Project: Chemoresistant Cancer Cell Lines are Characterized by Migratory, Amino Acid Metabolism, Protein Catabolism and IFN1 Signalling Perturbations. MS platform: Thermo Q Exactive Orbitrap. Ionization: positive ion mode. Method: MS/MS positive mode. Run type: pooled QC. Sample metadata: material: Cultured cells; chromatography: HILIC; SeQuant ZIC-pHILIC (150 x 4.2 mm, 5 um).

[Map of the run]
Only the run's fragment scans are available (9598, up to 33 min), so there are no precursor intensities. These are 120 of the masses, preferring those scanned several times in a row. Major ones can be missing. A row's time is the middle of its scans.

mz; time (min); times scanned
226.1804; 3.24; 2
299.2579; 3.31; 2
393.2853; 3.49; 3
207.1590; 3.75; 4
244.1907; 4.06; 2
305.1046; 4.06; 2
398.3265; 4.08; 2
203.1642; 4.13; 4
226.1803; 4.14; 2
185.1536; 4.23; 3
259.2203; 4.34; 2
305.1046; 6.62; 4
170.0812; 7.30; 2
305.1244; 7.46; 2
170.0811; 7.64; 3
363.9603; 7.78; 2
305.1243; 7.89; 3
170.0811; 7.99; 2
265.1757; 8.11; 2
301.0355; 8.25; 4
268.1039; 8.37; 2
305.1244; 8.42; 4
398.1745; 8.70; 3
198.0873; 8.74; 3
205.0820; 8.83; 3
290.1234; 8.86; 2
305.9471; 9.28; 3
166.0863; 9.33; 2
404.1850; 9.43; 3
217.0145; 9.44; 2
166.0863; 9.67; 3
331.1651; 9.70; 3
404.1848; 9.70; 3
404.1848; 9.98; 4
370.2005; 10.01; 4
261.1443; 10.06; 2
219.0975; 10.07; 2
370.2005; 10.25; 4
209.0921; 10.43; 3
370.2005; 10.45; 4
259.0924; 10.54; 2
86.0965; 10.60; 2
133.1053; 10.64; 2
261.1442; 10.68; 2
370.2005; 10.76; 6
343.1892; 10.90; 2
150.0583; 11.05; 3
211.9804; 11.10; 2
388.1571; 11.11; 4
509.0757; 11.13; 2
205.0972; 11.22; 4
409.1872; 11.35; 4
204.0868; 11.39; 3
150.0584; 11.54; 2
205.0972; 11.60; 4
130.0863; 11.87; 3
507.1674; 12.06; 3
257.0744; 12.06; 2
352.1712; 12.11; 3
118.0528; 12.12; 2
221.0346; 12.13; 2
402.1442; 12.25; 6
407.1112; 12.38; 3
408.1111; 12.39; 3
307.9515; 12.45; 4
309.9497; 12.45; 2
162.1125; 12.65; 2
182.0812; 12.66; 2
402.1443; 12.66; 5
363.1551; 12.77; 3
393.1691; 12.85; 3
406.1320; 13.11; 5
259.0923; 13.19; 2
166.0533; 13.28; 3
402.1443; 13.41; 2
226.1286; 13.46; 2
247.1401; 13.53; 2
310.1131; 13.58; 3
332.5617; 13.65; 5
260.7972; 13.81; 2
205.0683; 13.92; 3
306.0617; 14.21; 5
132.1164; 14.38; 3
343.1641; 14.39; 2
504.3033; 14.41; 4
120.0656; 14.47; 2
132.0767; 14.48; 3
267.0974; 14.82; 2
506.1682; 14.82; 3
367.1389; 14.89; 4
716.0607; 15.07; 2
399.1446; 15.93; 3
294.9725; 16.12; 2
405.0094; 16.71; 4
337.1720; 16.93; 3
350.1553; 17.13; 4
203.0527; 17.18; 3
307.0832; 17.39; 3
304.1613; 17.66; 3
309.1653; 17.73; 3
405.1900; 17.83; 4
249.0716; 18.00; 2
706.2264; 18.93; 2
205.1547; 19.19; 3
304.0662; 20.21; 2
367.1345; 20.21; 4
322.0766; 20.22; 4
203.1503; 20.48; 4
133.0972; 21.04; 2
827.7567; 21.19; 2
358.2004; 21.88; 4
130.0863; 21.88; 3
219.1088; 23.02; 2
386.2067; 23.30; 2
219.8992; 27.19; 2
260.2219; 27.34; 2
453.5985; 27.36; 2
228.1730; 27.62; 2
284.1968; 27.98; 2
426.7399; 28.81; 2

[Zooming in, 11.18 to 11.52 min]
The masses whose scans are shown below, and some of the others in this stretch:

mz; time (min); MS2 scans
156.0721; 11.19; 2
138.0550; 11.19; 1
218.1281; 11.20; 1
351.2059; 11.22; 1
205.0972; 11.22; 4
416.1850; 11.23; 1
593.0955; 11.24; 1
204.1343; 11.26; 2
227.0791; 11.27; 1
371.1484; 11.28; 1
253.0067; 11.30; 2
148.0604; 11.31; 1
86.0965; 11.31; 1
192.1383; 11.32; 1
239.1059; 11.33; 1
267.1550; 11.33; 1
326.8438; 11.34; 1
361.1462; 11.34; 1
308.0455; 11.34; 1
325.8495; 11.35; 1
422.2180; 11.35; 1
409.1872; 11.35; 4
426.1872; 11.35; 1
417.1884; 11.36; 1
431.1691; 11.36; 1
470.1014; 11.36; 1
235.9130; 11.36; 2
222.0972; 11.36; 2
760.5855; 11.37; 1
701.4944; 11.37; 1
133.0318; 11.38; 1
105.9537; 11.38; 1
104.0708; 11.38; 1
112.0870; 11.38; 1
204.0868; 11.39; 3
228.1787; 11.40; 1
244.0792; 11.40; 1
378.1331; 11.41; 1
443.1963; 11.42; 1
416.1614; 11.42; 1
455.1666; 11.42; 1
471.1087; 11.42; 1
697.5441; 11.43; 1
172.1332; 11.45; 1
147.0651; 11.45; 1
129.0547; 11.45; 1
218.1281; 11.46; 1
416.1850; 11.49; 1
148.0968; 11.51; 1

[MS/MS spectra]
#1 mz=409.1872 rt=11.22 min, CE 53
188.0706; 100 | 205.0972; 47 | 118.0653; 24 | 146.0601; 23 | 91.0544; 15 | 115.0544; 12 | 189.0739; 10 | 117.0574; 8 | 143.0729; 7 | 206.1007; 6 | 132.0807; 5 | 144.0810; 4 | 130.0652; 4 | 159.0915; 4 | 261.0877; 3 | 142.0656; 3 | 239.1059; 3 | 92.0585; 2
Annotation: Composition C22H25N4O4+; not identified further. Class: Indoles and derivatives.
Peak assignments: 91.0544: C7H7+; 115.0544: C9H7+; 118.0653: C8H8N+; 132.0807: C9H10N+; 144.0810: C10H10N+; 146.0601: C9H8NO+; 188.0706: C11H10NO2+; 205.0972: C11H13N2O2+

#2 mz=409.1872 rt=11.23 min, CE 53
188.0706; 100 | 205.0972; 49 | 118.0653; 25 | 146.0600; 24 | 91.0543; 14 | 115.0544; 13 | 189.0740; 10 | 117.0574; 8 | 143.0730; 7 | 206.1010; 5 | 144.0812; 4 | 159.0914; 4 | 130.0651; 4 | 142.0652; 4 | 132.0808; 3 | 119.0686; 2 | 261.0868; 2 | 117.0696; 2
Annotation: Composition C22H25N4O4+; not identified further. Class: Indoles and derivatives.
Peak assignments: 91.0543: C7H7+; 115.0544: C9H7+; 118.0653: C8H8N+; 130.0651: C9H8N+; 144.0812: C10H10N+; 146.0600: C9H8NO+; 159.0914: C10H11N2+; 188.0706: C11H10NO2+; 205.0972: C11H13N2O2+

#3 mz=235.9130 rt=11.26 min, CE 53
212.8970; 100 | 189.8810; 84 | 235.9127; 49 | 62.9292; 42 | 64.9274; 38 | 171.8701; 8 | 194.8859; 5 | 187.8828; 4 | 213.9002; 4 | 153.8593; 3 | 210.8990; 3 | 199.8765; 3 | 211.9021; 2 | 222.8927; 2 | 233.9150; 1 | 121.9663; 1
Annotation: Reads as inorganic or metal-containing ion.

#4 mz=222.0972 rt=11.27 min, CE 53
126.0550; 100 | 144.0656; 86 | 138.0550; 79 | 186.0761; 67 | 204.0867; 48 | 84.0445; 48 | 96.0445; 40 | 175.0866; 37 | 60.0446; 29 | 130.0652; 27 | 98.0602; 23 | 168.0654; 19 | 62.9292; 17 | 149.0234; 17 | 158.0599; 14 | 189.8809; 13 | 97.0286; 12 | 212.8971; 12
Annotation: Ion C8H16NO6+, likely [M+H]+ of C8H15NO6; structure open. Class: Organooxygen compounds.
Peak assignments: 60.0446: C2H6NO+; 84.0445: C4H6NO+; 96.0445: C5H6NO+; 97.0286: C5H5O2+; 98.0602: C5H8NO+; 126.0550: C6H8NO2+; 138.0550: C7H8NO2+; 144.0656: C6H10NO3+; 168.0654: C8H10NO3+; 186.0761: C8H12NO4+; 204.0867: C8H14NO5+

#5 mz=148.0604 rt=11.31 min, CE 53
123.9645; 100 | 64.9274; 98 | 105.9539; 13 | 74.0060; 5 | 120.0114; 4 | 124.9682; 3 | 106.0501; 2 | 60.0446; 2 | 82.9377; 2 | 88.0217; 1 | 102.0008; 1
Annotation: Composition C5H10NO4+; not identified further. Much of the strong signal is not assigned to this ion. The spectrum may be mixed.

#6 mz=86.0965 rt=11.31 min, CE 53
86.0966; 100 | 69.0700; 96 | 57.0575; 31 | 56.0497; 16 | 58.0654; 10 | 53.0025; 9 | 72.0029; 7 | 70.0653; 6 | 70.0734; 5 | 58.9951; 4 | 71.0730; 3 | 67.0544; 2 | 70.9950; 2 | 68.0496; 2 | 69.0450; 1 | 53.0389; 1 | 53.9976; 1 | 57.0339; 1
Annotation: Ion C5H12N+, likely [M+H]+ of C5H11N; structure open.
Peak assignments: 56.0497: C3H6N+; 58.0654: C3H8N+; 69.0700: C5H9+; 70.0653: C4H8N+; 86.0966: C5H12N+ (precursor)

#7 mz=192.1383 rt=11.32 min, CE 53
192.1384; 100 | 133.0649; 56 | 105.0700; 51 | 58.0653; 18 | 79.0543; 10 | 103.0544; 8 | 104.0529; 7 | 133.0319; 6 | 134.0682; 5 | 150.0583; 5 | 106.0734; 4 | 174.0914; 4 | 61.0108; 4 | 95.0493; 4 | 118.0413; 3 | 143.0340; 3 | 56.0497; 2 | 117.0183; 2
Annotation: Composition C12H18NO+; not identified further.
Peak assignments: 58.0653: C3H8N+; 79.0543: C6H7+; 95.0493: C6H7O+; 103.0544: C8H7+; 105.0700: C8H9+; 133.0649: C9H9O+; 192.1384: C12H18NO+ (precursor)

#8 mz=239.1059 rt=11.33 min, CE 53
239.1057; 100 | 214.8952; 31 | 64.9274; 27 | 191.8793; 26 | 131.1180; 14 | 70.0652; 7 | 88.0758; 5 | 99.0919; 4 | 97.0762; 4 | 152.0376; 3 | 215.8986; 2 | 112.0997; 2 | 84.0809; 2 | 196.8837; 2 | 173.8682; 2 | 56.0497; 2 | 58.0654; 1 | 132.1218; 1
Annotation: Composition C8H19N2O4S+; not identified further.

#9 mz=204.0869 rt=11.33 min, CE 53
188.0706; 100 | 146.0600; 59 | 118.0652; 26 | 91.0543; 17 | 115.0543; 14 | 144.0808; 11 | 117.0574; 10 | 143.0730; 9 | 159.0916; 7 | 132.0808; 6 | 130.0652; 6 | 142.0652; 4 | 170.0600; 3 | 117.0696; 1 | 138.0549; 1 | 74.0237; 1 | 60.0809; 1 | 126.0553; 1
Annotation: Composition C8H14NO5+; not identified further. Another ion of the same compound would help confirm this. Much of the strong signal is not assigned to this ion. The spectrum may be mixed.

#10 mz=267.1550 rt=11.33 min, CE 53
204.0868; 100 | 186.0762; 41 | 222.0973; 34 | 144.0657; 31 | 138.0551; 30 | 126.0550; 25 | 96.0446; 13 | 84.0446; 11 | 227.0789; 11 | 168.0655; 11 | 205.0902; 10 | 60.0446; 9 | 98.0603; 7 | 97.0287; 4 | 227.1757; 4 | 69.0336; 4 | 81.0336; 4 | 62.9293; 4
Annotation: Tentatively CCOC1OC(CO)C(O)C(O)C1NC(C)=O (C10H19NO6, [M+NH4]+). Class: Organooxygen compounds.
Peak assignments: 60.0446: C2H6NO+; 84.0446: C4H6NO+; 96.0446: C5H6NO+; 97.0287: C5H5O2+; 98.0603: C5H8NO+; 126.0550: C6H8NO2+; 138.0551: C7H8NO2+; 144.0657: C6H10NO3+; 168.0655: C8H10NO3+; 186.0762: C8H12NO4+; 204.0868: C8H14NO5+; 222.0973: C8H16NO6+
Possible structures for C10H19NO6 [M+NH4]+ (probability): CCOC1OC(CO)C(O)C(O)C1NC(C)=O (53%); other (47%)

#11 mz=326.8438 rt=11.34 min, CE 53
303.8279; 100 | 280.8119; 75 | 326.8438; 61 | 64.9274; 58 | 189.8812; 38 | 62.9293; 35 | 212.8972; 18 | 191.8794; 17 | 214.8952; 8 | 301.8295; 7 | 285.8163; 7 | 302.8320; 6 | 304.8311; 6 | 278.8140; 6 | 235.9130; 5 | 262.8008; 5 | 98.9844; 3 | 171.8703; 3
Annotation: Reads as inorganic or metal-containing ion.

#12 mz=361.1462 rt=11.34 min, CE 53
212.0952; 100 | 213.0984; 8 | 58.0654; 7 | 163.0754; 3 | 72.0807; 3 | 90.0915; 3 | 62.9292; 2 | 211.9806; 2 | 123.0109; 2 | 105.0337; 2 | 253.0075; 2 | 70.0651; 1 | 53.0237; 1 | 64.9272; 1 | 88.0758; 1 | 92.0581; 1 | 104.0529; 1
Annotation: Small ions: 58.0654 C3H8N+. Formula candidates: C12H29N2O6S2+, score 0.31. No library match.

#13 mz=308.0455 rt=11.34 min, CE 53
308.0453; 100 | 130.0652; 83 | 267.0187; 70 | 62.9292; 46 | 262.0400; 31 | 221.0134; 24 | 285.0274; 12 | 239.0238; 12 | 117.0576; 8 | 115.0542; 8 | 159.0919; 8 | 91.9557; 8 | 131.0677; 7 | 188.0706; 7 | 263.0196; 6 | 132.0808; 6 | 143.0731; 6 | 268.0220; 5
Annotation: Precursor loses CH2O2 to 262.0400. Small ions: 115.0542 C9H7+. No formula scored well. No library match.

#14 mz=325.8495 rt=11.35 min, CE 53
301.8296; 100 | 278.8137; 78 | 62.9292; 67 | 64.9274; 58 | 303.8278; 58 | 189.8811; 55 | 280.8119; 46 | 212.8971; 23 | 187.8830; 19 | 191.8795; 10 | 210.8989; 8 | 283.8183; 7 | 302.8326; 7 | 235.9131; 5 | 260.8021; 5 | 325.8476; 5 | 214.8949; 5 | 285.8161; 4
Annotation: Reads as inorganic or metal-containing ion.

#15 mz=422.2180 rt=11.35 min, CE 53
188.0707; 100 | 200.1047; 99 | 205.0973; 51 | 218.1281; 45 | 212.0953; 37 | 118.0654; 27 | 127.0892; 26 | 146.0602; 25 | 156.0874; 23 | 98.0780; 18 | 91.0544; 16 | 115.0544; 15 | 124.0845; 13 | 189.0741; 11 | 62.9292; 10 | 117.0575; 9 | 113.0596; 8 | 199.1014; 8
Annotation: Small ions: 118.0654 C8H8N+, 115.0544 C9H7+, 113.0596 C6H9O2+, 91.0544 C7H7+. Often a marker: 91.0544 (benzyl or tropylium); isomers are possible. No formula scored well. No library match.

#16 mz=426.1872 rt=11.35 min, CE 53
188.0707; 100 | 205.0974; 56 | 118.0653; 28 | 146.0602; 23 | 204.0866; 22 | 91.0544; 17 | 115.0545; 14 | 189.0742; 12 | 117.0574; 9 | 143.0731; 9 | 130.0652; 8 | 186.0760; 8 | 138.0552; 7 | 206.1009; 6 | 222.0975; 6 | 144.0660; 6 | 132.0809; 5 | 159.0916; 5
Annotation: Formula candidates: C19H28N3O8+, score 0.79. The first would be C19H27N3O8 as [M+H]+. Under C19H28N3O8+: fragment formulas: 222.0975 C8H16NO6+, 205.0974 C11H13N2O2+, 204.0866 C8H14NO5+, 188.0707 C11H10NO2+, 186.0760 C8H12NO4+, 159.0916 C10H11N2+, 146.0602 C9H8NO+, 144.0660 C6H10NO3+, 138.0552 C7H8NO2+, 132.0809 C9H10N+, 130.0652 C9H8N+, 118.0653 C8H8N+, 115.0545 C9H7+, 91.0544 C7H7+. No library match.

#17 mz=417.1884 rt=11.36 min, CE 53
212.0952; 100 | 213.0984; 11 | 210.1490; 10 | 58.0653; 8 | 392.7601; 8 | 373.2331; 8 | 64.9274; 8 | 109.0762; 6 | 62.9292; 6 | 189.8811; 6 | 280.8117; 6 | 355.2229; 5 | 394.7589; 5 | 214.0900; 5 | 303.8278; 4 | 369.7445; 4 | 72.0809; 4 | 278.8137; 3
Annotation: Small ions: 109.0762 C6H9N2+, 58.0653 C3H8N+. Formula candidates: C19H25N6O5+, score 0.15. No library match. The spectrum may be mixed.

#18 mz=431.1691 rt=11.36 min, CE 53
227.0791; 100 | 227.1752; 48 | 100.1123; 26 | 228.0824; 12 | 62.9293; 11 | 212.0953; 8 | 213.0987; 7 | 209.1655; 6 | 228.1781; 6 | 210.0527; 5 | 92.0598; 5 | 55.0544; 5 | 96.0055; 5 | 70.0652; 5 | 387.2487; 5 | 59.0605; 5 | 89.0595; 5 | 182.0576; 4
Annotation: Ion formula probably C22H24N4NaO4+.
Peak assignments: 55.0544: C4H7+; 59.0605: C2H7N2+; 70.0652: C4H8N+; 96.0055: C2H3NNaO2+; 100.1123: C6H14N+; 210.0527: C11H9NNaO2+; 213.0987: C8H13N4O3+; 227.0791: C11H12N2NaO2+

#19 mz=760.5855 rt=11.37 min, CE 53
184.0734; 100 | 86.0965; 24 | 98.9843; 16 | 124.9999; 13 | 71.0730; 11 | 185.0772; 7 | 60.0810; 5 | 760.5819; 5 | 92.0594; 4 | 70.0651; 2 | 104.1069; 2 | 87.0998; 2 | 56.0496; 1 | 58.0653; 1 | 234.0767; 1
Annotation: PC 34:1, C42H82NO8P, [M+H]+; phosphatidylcholine by its class-specific fragments.
Peak assignments: 60.0810: C3H10N+; 86.0965: C5H12N+; 98.9843: H4O4P+; 124.9999: C2H6O4P+; 184.0734: C5H15NO4P+; 760.5819: C42H83NO8P+ (precursor)

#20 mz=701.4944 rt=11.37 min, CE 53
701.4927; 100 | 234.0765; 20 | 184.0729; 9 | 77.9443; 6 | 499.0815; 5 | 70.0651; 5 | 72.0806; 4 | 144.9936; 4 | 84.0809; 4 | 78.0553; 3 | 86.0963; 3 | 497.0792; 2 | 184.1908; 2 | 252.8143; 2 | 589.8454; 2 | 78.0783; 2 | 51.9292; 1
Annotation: Small ions: 86.0963 C5H12N+, 84.0809 C5H10N+, 78.0553 C2H8NO2+, 72.0806 C4H10N+, 70.0651 C4H8N+. Often a marker: 84.0809 (lysine or pipecolate immonium), 70.0651 (proline immonium); isomers are possible. No formula scored well. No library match.

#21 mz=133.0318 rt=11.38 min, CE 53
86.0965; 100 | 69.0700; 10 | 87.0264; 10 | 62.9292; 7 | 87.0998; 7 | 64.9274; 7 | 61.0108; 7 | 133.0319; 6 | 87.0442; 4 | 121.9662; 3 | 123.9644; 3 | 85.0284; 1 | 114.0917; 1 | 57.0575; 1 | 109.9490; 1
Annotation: Small ions: 69.0700 C5H9+. No formula scored well. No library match.

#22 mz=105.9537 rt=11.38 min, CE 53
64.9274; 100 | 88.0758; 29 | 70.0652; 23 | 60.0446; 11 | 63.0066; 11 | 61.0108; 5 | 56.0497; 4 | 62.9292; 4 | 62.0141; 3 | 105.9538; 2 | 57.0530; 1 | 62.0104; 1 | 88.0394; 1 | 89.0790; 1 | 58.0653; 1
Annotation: No formula scored well. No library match.

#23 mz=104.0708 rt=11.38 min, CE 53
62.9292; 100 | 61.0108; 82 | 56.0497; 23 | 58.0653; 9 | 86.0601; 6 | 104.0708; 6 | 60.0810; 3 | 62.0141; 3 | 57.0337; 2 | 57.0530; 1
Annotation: Ion C4H10NO2+, likely [M+H]+ of C4H9NO2; structure open. Much of the strong signal is not assigned to this ion. The spectrum may be mixed.

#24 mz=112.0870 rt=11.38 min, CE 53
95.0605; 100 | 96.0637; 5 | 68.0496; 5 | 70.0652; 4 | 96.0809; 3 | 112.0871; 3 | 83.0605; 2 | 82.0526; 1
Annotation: Ion C5H10N3+, likely [M+H]+ of C5H9N3; structure open.
Peak assignments: 68.0496: C4H6N+; 70.0652: C4H8N+; 95.0605: C5H7N2+; 112.0871: C5H10N3+ (precursor)
Possible structures for C5H9N3 [M+H]+ (probability): Histamine, NCCc1c[nH]cn1 (41%); other (59%)

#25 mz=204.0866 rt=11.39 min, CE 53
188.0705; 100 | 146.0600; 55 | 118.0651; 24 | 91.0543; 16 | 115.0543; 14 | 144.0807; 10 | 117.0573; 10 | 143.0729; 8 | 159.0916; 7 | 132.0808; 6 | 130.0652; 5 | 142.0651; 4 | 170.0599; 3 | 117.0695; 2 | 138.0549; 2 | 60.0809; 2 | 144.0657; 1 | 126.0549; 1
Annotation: No formula scored well. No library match. The spectrum may be mixed.

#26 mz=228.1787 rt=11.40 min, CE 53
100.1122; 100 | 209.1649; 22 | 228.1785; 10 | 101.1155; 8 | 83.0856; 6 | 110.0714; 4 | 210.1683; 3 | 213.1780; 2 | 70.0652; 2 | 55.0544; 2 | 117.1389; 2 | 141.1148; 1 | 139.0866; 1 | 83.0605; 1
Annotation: Tentatively 1,8-diazacyclotetradecane-2,7-dione, O=C1CCCCC(=O)NCCCCCCN1 (C12H22N2O2, [M+H]+). The selected precursor is its M+1 isotope peak.

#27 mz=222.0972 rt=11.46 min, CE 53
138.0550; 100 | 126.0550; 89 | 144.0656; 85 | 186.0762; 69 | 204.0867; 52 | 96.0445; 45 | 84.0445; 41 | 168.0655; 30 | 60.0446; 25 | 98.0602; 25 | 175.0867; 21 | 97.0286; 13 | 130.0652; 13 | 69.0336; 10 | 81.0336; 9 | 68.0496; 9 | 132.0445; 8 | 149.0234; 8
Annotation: Neutral formula C8H15NO6 ([M+H]+); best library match N-acetylglucosamine, SMILES CC(=O)NC1C(O)OC(CO)C(O)C1O. Could also be N-Acetyl-D-Mannosamine (CC(=O)NC(C=O)C(O)C(O)C(O)CO). (Organic oxygen compounds > Organooxygen compounds).
Peak assignments: 60.0446: C2H6NO+; 68.0496: C4H6N+; 69.0336: C4H5O+; 81.0336: C5H5O+; 84.0445: C4H6NO+; 96.0445: C5H6NO+; 97.0286: C5H5O2+; 98.0602: C5H8NO+; 126.0550: C6H8NO2+; 138.0550: C7H8NO2+; 144.0656: C6H10NO3+; 168.0655: C8H10NO3+; 186.0762: C8H12NO4+; 204.0867: C8H14NO5+

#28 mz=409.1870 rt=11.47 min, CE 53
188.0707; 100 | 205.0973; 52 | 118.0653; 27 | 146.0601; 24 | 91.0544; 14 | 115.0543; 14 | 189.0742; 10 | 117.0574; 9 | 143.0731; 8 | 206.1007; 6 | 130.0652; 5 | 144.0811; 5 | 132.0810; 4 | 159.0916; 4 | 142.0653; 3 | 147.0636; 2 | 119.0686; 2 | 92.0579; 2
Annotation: Composition C22H25N4O4+; not identified further. Class: Indoles and derivatives.
Peak assignments: 91.0544: C7H7+; 115.0543: C9H7+; 118.0653: C8H8N+; 130.0652: C9H8N+; 132.0810: C9H10N+; 144.0811: C10H10N+; 146.0601: C9H8NO+; 188.0707: C11H10NO2+; 205.0973: C11H13N2O2+

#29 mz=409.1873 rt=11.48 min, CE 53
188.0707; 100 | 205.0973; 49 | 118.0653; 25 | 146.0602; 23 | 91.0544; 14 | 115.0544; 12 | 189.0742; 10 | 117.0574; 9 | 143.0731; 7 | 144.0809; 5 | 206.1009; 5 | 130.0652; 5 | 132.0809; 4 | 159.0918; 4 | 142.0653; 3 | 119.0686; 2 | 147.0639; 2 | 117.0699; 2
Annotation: Composition C22H25N4O4+; not identified further. Class: Indoles and derivatives.
Peak assignments: 91.0544: C7H7+; 115.0544: C9H7+; 118.0653: C8H8N+; 130.0652: C9H8N+; 144.0809: C10H10N+; 146.0602: C9H8NO+; 188.0707: C11H10NO2+; 205.0973: C11H13N2O2+

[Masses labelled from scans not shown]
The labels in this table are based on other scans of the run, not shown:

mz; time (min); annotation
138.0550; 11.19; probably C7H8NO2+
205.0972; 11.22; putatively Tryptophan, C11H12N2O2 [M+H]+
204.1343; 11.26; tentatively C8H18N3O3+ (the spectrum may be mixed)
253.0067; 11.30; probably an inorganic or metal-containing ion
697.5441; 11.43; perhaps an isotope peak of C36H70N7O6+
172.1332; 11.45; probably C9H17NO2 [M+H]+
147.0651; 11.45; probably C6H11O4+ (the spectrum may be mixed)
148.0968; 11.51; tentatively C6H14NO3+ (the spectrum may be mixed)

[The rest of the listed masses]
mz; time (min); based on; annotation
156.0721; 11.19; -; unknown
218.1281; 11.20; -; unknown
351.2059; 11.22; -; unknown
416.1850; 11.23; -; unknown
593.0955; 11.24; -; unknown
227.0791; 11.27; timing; probably [M+Na]+ of the molecule that gives 205.0972 (putatively Tryptophan)
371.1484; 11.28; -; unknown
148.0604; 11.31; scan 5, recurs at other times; probably C5H10NO4+ (the spectrum may be mixed) (perhaps background, or a peak's tail)
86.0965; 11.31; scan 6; probably C5H11N [M+H]+
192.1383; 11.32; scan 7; C12H18NO+
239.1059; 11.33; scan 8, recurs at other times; probably C8H19N2O4S+ (perhaps background, or a peak's tail)
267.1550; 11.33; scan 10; tentatively CCOC1OC(CO)C(O)C(O)C1NC(C)=O, C10H19NO6 [M+NH4]+
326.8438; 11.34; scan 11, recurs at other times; probably an inorganic or metal-containing ion (perhaps background, or a peak's tail)
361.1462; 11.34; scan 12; unknown
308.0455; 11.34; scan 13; unknown
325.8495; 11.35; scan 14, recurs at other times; probably an inorganic or metal-containing ion (perhaps background, or a peak's tail)
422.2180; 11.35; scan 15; unknown
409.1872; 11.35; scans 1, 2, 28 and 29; C22H25N4O4+
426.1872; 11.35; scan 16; unknown
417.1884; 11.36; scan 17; unknown
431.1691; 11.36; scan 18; tentatively C22H24N4NaO4+
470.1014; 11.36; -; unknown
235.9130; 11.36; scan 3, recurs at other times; probably an inorganic or metal-containing ion (perhaps background, or a peak's tail)
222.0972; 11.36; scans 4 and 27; putatively N-acetylglucosamine or an isomer, C8H15NO6 [M+H]+
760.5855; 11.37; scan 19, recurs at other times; PC 34:1, C42H82NO8P [M+H]+ (perhaps background, or a peak's tail)
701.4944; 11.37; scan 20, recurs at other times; unknown (perhaps background, or a peak's tail)
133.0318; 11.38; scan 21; unknown
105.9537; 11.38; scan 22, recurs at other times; unknown (perhaps background, or a peak's tail)
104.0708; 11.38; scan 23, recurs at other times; probably C4H9NO2 [M+H]+ (the spectrum may be mixed) (perhaps background, or a peak's tail)
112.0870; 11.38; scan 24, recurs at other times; probably C5H9N3 [M+H]+ (perhaps background, or a peak's tail)
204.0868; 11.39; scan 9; probably C8H14NO5+ (the spectrum may be mixed)
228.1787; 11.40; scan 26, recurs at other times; perhaps an isotope peak of C12H23N2O2+ (perhaps background, or a peak's tail)
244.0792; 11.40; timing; probably [M+Na]+ of the molecule that gives 222.0972 (putatively N-acetylglucosamine or an isomer)
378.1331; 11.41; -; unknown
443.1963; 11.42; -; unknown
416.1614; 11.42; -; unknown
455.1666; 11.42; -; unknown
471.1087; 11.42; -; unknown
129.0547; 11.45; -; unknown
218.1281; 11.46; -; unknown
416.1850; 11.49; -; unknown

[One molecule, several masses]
- At 11.22 min, 2 masses probably come from one molecule, putatively Tryptophan (C11H12N2O2): 205.0972 [M+H]+ and 227.0791 [M+Na]+.
- At 11.36 min, 2 masses probably come from one molecule, putatively N-acetylglucosamine or an isomer (C8H15NO6): 222.0972 [M+H]+ and 244.0792 [M+Na]+.